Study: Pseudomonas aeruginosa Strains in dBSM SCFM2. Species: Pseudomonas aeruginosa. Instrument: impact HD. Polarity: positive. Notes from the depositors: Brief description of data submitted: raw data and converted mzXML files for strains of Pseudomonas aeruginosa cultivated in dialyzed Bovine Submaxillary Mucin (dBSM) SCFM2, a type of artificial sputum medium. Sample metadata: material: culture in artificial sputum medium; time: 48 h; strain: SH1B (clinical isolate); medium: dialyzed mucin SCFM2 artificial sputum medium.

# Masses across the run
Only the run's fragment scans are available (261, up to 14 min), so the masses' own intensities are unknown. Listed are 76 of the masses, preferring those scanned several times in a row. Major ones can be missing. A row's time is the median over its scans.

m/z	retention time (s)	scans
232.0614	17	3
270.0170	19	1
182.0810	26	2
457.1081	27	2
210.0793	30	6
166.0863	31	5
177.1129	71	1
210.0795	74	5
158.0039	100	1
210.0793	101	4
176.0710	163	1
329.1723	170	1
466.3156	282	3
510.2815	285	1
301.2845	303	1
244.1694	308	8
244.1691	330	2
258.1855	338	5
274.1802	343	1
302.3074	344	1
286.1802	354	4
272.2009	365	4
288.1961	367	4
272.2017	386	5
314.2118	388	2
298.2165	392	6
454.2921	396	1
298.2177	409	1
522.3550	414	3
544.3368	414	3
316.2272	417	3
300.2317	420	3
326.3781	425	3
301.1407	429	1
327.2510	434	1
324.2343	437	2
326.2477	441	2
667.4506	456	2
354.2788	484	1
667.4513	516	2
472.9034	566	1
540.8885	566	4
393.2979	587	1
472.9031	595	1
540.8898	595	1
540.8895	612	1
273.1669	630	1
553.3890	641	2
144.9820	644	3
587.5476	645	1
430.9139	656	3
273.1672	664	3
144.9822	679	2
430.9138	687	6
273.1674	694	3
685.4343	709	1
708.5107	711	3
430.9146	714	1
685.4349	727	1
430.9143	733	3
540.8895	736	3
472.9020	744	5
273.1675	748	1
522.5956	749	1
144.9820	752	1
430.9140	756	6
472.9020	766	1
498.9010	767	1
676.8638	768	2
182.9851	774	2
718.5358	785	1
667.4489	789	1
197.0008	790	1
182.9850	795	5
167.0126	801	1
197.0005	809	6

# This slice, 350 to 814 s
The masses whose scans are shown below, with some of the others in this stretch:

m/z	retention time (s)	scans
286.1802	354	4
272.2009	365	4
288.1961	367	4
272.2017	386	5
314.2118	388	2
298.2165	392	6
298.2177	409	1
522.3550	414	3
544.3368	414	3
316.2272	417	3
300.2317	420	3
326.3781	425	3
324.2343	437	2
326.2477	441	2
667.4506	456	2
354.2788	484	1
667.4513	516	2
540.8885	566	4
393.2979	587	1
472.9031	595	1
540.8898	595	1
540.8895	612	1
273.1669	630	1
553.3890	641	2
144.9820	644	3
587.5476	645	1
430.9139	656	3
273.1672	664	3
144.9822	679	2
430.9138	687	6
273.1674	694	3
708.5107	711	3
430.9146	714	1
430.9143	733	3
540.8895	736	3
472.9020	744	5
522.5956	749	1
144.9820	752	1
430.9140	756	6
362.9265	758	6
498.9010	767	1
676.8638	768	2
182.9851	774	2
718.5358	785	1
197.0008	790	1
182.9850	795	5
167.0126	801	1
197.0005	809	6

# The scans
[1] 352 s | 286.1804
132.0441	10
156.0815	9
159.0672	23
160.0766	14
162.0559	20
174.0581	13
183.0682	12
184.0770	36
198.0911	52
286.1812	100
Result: Not annotated.

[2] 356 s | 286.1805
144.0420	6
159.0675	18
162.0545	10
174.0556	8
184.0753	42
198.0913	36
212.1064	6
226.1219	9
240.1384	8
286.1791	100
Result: Candidate ion formulas, none certain: C18H24NO2+ 0.78. The first would be C18H23NO2 as [M+H]+. If C18H24NO2+: peaks explained: 240.1384 C16H18NO+, 226.1219 C15H16NO+, 212.1064 C14H14NO+, 198.0913 C13H12NO+, 184.0753 C12H10NO+, 174.0556 C10H8NO2+, 162.0545 C9H8NO2+. Precursor loses C2H6O to 240.1384.

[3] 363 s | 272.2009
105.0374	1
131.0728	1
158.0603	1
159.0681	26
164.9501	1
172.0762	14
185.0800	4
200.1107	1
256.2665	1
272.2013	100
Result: [M+H]+ of C18H25NO; best candidate, uncertain: 2-Nonylquinolin-4(1h)-One, CCCCCCCCCc1cc(=O)c2ccccc2[nH]1. Class: Quinolines and derivatives.
Ranked candidates for C18H25NO [M+H]+:
2-Nonylquinolin-4(1h)-One, CCCCCCCCCc1cc(=O)c2ccccc2[nH]1 (0.61)
3-methyl-2-octyl-1H-quinolin-4-one, CCCCCCCCc1[nH]c2ccccc2c(=O)c1C (0.04)
other (0.35)
Annotated peaks:
159.0681 = C10H9NO+•
172.0762 = C11H10NO+ loss of C7H16
272.2013 = C18H26NO+ precursor

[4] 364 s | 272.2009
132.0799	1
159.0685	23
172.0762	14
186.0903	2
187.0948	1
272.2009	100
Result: [M+H]+ of C18H25NO; best candidate, uncertain: 2-Nonylquinolin-4(1h)-One, CCCCCCCCCc1cc(=O)c2ccccc2[nH]1. Class: Quinolines and derivatives. This scan alone may not settle the call.
Ranked candidates for C18H25NO [M+H]+:
2-Nonylquinolin-4(1h)-One, CCCCCCCCCc1cc(=O)c2ccccc2[nH]1 (0.61)
3-methyl-2-octyl-1H-quinolin-4-one, CCCCCCCCc1[nH]c2ccccc2c(=O)c1C (0.04)
other (0.35)
Annotated peaks:
159.0685 = C10H9NO+•
172.0762 = C11H10NO+ loss of C7H16
186.0903 = C12H12NO+ loss of C6H14
272.2009 = C18H26NO+ precursor

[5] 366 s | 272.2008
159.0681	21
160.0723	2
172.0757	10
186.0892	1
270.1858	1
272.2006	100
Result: [M+H]+ of C18H25NO; best candidate, uncertain: 2-Nonylquinolin-4(1h)-One, CCCCCCCCCc1cc(=O)c2ccccc2[nH]1. Class: Quinolines and derivatives.
Ranked candidates for C18H25NO [M+H]+:
2-Nonylquinolin-4(1h)-One, CCCCCCCCCc1cc(=O)c2ccccc2[nH]1 (0.63)
3-methyl-2-octyl-1H-quinolin-4-one, CCCCCCCCc1[nH]c2ccccc2c(=O)c1C (0.04)
other (0.33)
Annotated peaks:
159.0681 = C10H9NO+•
172.0757 = C11H10NO+ loss of C7H16
272.2006 = C18H26NO+ precursor

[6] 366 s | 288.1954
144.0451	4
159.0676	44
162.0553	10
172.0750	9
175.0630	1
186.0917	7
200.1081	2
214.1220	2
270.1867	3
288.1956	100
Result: Composition C18H26NO2+; not identified further.
Annotated peaks:
159.0676 = C10H9NO+•
162.0553 = C9H8NO2+ loss of C9H18
172.0750 = C11H10NO+ loss of C7H16O
186.0917 = C12H12NO+ loss of C6H14O
214.1220 = C14H16NO+ loss of C4H10O
288.1956 = C18H26NO2+ precursor

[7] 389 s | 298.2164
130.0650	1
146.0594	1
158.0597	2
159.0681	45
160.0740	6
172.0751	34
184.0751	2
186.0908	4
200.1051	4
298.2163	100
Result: C20H27NO, [M+H]+: CCCCCCCCC=CCc1cc(=O)c2ccccc2[nH]1 or an isomer (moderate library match). Chain, branch and double-bond positions are not determined.
Annotated peaks:
130.0650 = C9H8N+ loss of C11H20O
158.0597 = C10H8NO+ loss of C10H20
159.0681 = C10H9NO+•
172.0751 = C11H10NO+ loss of C9H18
184.0751 = C12H10NO+ loss of C8H18
186.0908 = C12H12NO+ loss of C8H16
298.2163 = C20H28NO+ precursor

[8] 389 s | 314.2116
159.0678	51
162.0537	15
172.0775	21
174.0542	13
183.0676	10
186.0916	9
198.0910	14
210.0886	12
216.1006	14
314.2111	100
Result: C20H28NO2+; most likely C20H27NO2 as [M+H]+. No structure assigned.
Ranked candidates for C20H27NO2 [M+H]+:
3-(3-hydroxyundec-4-enyl)-1H-quinolin-4-one, CCCCCCC=CC(O)CCc1c[nH]c2ccccc2c1=O (0.08)
CCCCCCCC1OC1CCc1cc(=O)c2ccccc2[nH]1 (in silico) (0.03)
CCCCCCC1OC1CCCc1cc(=O)c2ccccc2[nH]1 (in silico) (0.03)
other (0.86)
Annotated peaks:
159.0678 = C10H9NO+•
162.0537 = C9H8NO2+ loss of C11H20
174.0542 = C10H8NO2+ loss of C10H20
183.0676 = C12H9NO+•
186.0916 = C12H12NO+ loss of C8H16O
198.0910 = C13H12NO+ loss of C7H16O
216.1006 = C13H14NO2+ loss of C7H14
314.2111 = C20H28NO2+ precursor

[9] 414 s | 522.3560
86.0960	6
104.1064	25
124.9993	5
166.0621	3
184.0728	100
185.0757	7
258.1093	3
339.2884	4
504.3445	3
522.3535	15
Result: Fragments are those of a lysophosphatidylcholine. Mass fits LPC 18:1, C26H52NO7P, as [M+H]+.
Annotated peaks:
86.0960 = C5H12N+
104.1064 = C5H14NO+
124.9993 = C2H6O4P+
184.0728 = C5H15NO4P+
339.2884 = C21H39O3+ loss of C5H14NO4P
522.3535 = C26H53NO7P+ precursor

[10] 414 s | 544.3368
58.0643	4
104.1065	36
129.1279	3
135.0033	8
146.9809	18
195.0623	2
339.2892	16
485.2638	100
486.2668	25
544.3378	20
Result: Elutes with scan 9, and together they fit one molecule, C26H52NO7P, as [M+H]+ there and [M+Na]+ here. So this ion is probably C26H52NNaO7P+.
Annotated peaks:
104.1065 = C5H14NO+
146.9809 = C2H5NaO4P+
339.2892 = C21H39O3+
485.2638 = C23H43NaO7P+ loss of C3H9N
544.3378 = C26H52NNaO7P+ precursor

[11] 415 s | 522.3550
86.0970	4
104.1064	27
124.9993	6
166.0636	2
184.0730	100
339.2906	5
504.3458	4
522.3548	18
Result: lysophosphatidylcholine; LPC 18:1; C26H52NO7P; [M+H]+.
Annotated peaks:
86.0970 = C5H12N+
104.1064 = C5H14NO+
124.9993 = C2H6O4P+
184.0730 = C5H15NO4P+
504.3458 = C26H51NO6P+ loss of H2O
522.3548 = C26H53NO7P+ precursor

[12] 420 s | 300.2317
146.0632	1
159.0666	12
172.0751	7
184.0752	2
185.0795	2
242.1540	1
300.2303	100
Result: C20H30NO+; most likely C20H29NO as [M+H]+. No structure assigned. This scan alone may not settle the call.
Annotated peaks:
159.0666 = C10H9NO+•
172.0751 = C11H10NO+ loss of C9H20
242.1540 = C16H20NO+ loss of C4H10
300.2303 = C20H30NO+ precursor

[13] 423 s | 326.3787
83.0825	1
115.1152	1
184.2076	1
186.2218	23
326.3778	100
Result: Composition C22H48N+; not identified further.
Annotated peaks:
186.2218 = C12H28N+ loss of C10H20
326.3778 = C22H48N+ precursor

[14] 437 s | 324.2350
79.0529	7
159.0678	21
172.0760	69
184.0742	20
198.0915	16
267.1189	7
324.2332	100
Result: Candidate ion formulas, none certain: C19H34NOS+ 0.54. The first would be C19H33NOS as [M+H]+.

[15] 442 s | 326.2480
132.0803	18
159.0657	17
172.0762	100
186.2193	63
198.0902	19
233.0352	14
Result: Best ion formula, uncertain: C22H32NO+.
Ranked candidates for C22H31NO [M+H]+:
2-[(Z)-dodec-5-enyl]-1-methylquinolin-4-one, CCCCCCC=CCCCCc1cc(=O)c2ccccc2n1C (0.22)
2-[(Z)-dodec-3-enyl]-1-methylquinolin-4-one, CCCCCCCCC=CCCc1cc(=O)c2ccccc2n1C (0.05)
other (0.73)
Annotated peaks:
132.0803 = C9H10N+ loss of C13H22O
172.0762 = C11H10NO+ loss of C11H22
198.0902 = C13H12NO+ loss of C9H20

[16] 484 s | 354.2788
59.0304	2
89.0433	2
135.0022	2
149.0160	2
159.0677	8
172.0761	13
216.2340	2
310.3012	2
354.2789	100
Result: Best ion formula, uncertain: C24H36NO+. Class: Quinolines and derivatives.
Annotated peaks:
159.0677 = C10H9NO+•
172.0761 = C11H10NO+ loss of C13H26
354.2789 = C24H36NO+ precursor

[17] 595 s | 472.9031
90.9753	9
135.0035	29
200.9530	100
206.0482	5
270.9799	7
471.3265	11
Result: Reads as inorganic or metal-containing ion.

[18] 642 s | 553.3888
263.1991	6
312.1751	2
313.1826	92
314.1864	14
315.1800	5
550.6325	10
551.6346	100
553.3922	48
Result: Best ion formula, uncertain: C30H58NaO5S+.

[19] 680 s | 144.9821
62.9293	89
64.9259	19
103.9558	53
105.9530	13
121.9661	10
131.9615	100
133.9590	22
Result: Reads as inorganic or metal-containing ion.

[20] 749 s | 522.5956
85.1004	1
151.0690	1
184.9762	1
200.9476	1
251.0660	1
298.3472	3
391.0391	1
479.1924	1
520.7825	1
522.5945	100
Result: Best ion formula, uncertain: C36H76N+.

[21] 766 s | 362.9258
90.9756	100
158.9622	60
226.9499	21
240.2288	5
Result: Reads as salt cluster ion.

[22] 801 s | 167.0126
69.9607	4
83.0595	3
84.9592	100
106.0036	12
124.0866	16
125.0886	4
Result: Reads as inorganic or metal-containing ion. This scan alone may not settle the call.

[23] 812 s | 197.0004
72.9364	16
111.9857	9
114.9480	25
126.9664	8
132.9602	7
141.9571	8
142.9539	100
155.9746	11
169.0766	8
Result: Reads as inorganic or metal-containing ion.

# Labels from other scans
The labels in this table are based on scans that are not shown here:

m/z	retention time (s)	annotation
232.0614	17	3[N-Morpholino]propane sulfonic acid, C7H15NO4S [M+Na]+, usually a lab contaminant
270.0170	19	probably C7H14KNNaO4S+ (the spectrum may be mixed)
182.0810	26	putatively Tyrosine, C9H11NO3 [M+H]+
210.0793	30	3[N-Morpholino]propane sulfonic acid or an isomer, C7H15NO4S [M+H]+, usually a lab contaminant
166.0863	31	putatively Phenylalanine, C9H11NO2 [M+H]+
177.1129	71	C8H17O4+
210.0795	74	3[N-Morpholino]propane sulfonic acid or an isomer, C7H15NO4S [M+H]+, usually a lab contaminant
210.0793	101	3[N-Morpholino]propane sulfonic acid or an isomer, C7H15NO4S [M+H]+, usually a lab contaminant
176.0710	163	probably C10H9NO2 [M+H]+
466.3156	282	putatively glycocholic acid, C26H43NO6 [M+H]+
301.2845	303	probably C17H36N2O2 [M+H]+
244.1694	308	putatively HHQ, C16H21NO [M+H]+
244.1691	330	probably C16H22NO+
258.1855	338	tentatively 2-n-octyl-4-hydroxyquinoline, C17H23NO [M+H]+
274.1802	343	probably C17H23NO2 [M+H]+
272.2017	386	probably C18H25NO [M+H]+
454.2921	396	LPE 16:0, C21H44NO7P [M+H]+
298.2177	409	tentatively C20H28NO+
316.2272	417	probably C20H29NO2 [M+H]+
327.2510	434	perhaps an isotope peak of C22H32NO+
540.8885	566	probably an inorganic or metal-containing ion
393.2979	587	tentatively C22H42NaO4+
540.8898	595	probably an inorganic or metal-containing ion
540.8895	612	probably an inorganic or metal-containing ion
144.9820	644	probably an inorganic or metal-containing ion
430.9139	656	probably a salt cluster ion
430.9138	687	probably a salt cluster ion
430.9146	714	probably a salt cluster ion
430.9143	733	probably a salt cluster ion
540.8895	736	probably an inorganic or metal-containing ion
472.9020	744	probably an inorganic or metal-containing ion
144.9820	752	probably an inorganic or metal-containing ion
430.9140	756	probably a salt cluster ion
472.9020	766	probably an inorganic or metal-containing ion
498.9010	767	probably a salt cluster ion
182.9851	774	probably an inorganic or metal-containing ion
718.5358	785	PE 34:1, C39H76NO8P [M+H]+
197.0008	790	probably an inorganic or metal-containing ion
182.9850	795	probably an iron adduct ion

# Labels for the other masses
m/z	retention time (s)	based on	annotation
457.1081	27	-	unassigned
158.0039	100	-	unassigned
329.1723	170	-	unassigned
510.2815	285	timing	probably [M+2Na-H]+ of the molecule that gives 466.3156 (putatively glycocholic acid)
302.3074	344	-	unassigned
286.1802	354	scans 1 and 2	unassigned
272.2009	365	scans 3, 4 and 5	tentatively 2-Nonylquinolin-4(1h)-One, C18H25NO [M+H]+
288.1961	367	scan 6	C18H26NO2+
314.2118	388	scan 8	probably C20H27NO2 [M+H]+
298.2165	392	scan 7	tentatively CCCCCCCCC=CCc1cc(=O)c2ccccc2[nH]1 or an isomer, C20H27NO [M+H]+
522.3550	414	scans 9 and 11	LPC 18:1, C26H52NO7P [M+H]+
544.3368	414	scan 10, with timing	probably [M+Na]+ of the molecule that gives 522.3550 (LPC 18:1)
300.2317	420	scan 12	probably C20H29NO [M+H]+
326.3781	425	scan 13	C22H48N+
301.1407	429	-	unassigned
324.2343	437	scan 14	unassigned
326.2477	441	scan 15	tentatively C22H32NO+
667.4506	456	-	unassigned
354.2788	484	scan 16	tentatively C24H36NO+
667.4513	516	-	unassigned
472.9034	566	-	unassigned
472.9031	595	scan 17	probably an inorganic or metal-containing ion
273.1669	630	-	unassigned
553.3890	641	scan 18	tentatively C30H58NaO5S+
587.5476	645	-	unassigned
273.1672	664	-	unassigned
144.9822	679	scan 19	probably an inorganic or metal-containing ion
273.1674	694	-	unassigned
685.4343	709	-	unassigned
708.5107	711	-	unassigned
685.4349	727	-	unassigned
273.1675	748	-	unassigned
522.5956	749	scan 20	tentatively C36H76N+
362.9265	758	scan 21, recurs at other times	probably a salt cluster ion (perhaps background, or a peak's tail)
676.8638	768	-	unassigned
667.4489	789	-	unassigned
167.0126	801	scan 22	probably an inorganic or metal-containing ion
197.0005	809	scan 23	probably an inorganic or metal-containing ion

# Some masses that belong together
- At 282 s, 2 masses probably come from one molecule, putatively glycocholic acid (C26H43NO6): 466.3156 [M+H]+ and 510.2815 [M+2Na-H]+.
- At 414 s, 2 masses probably come from one molecule, LPC 18:1 (C26H52NO7P): 522.3550 [M+H]+ and 544.3368 [M+Na]+.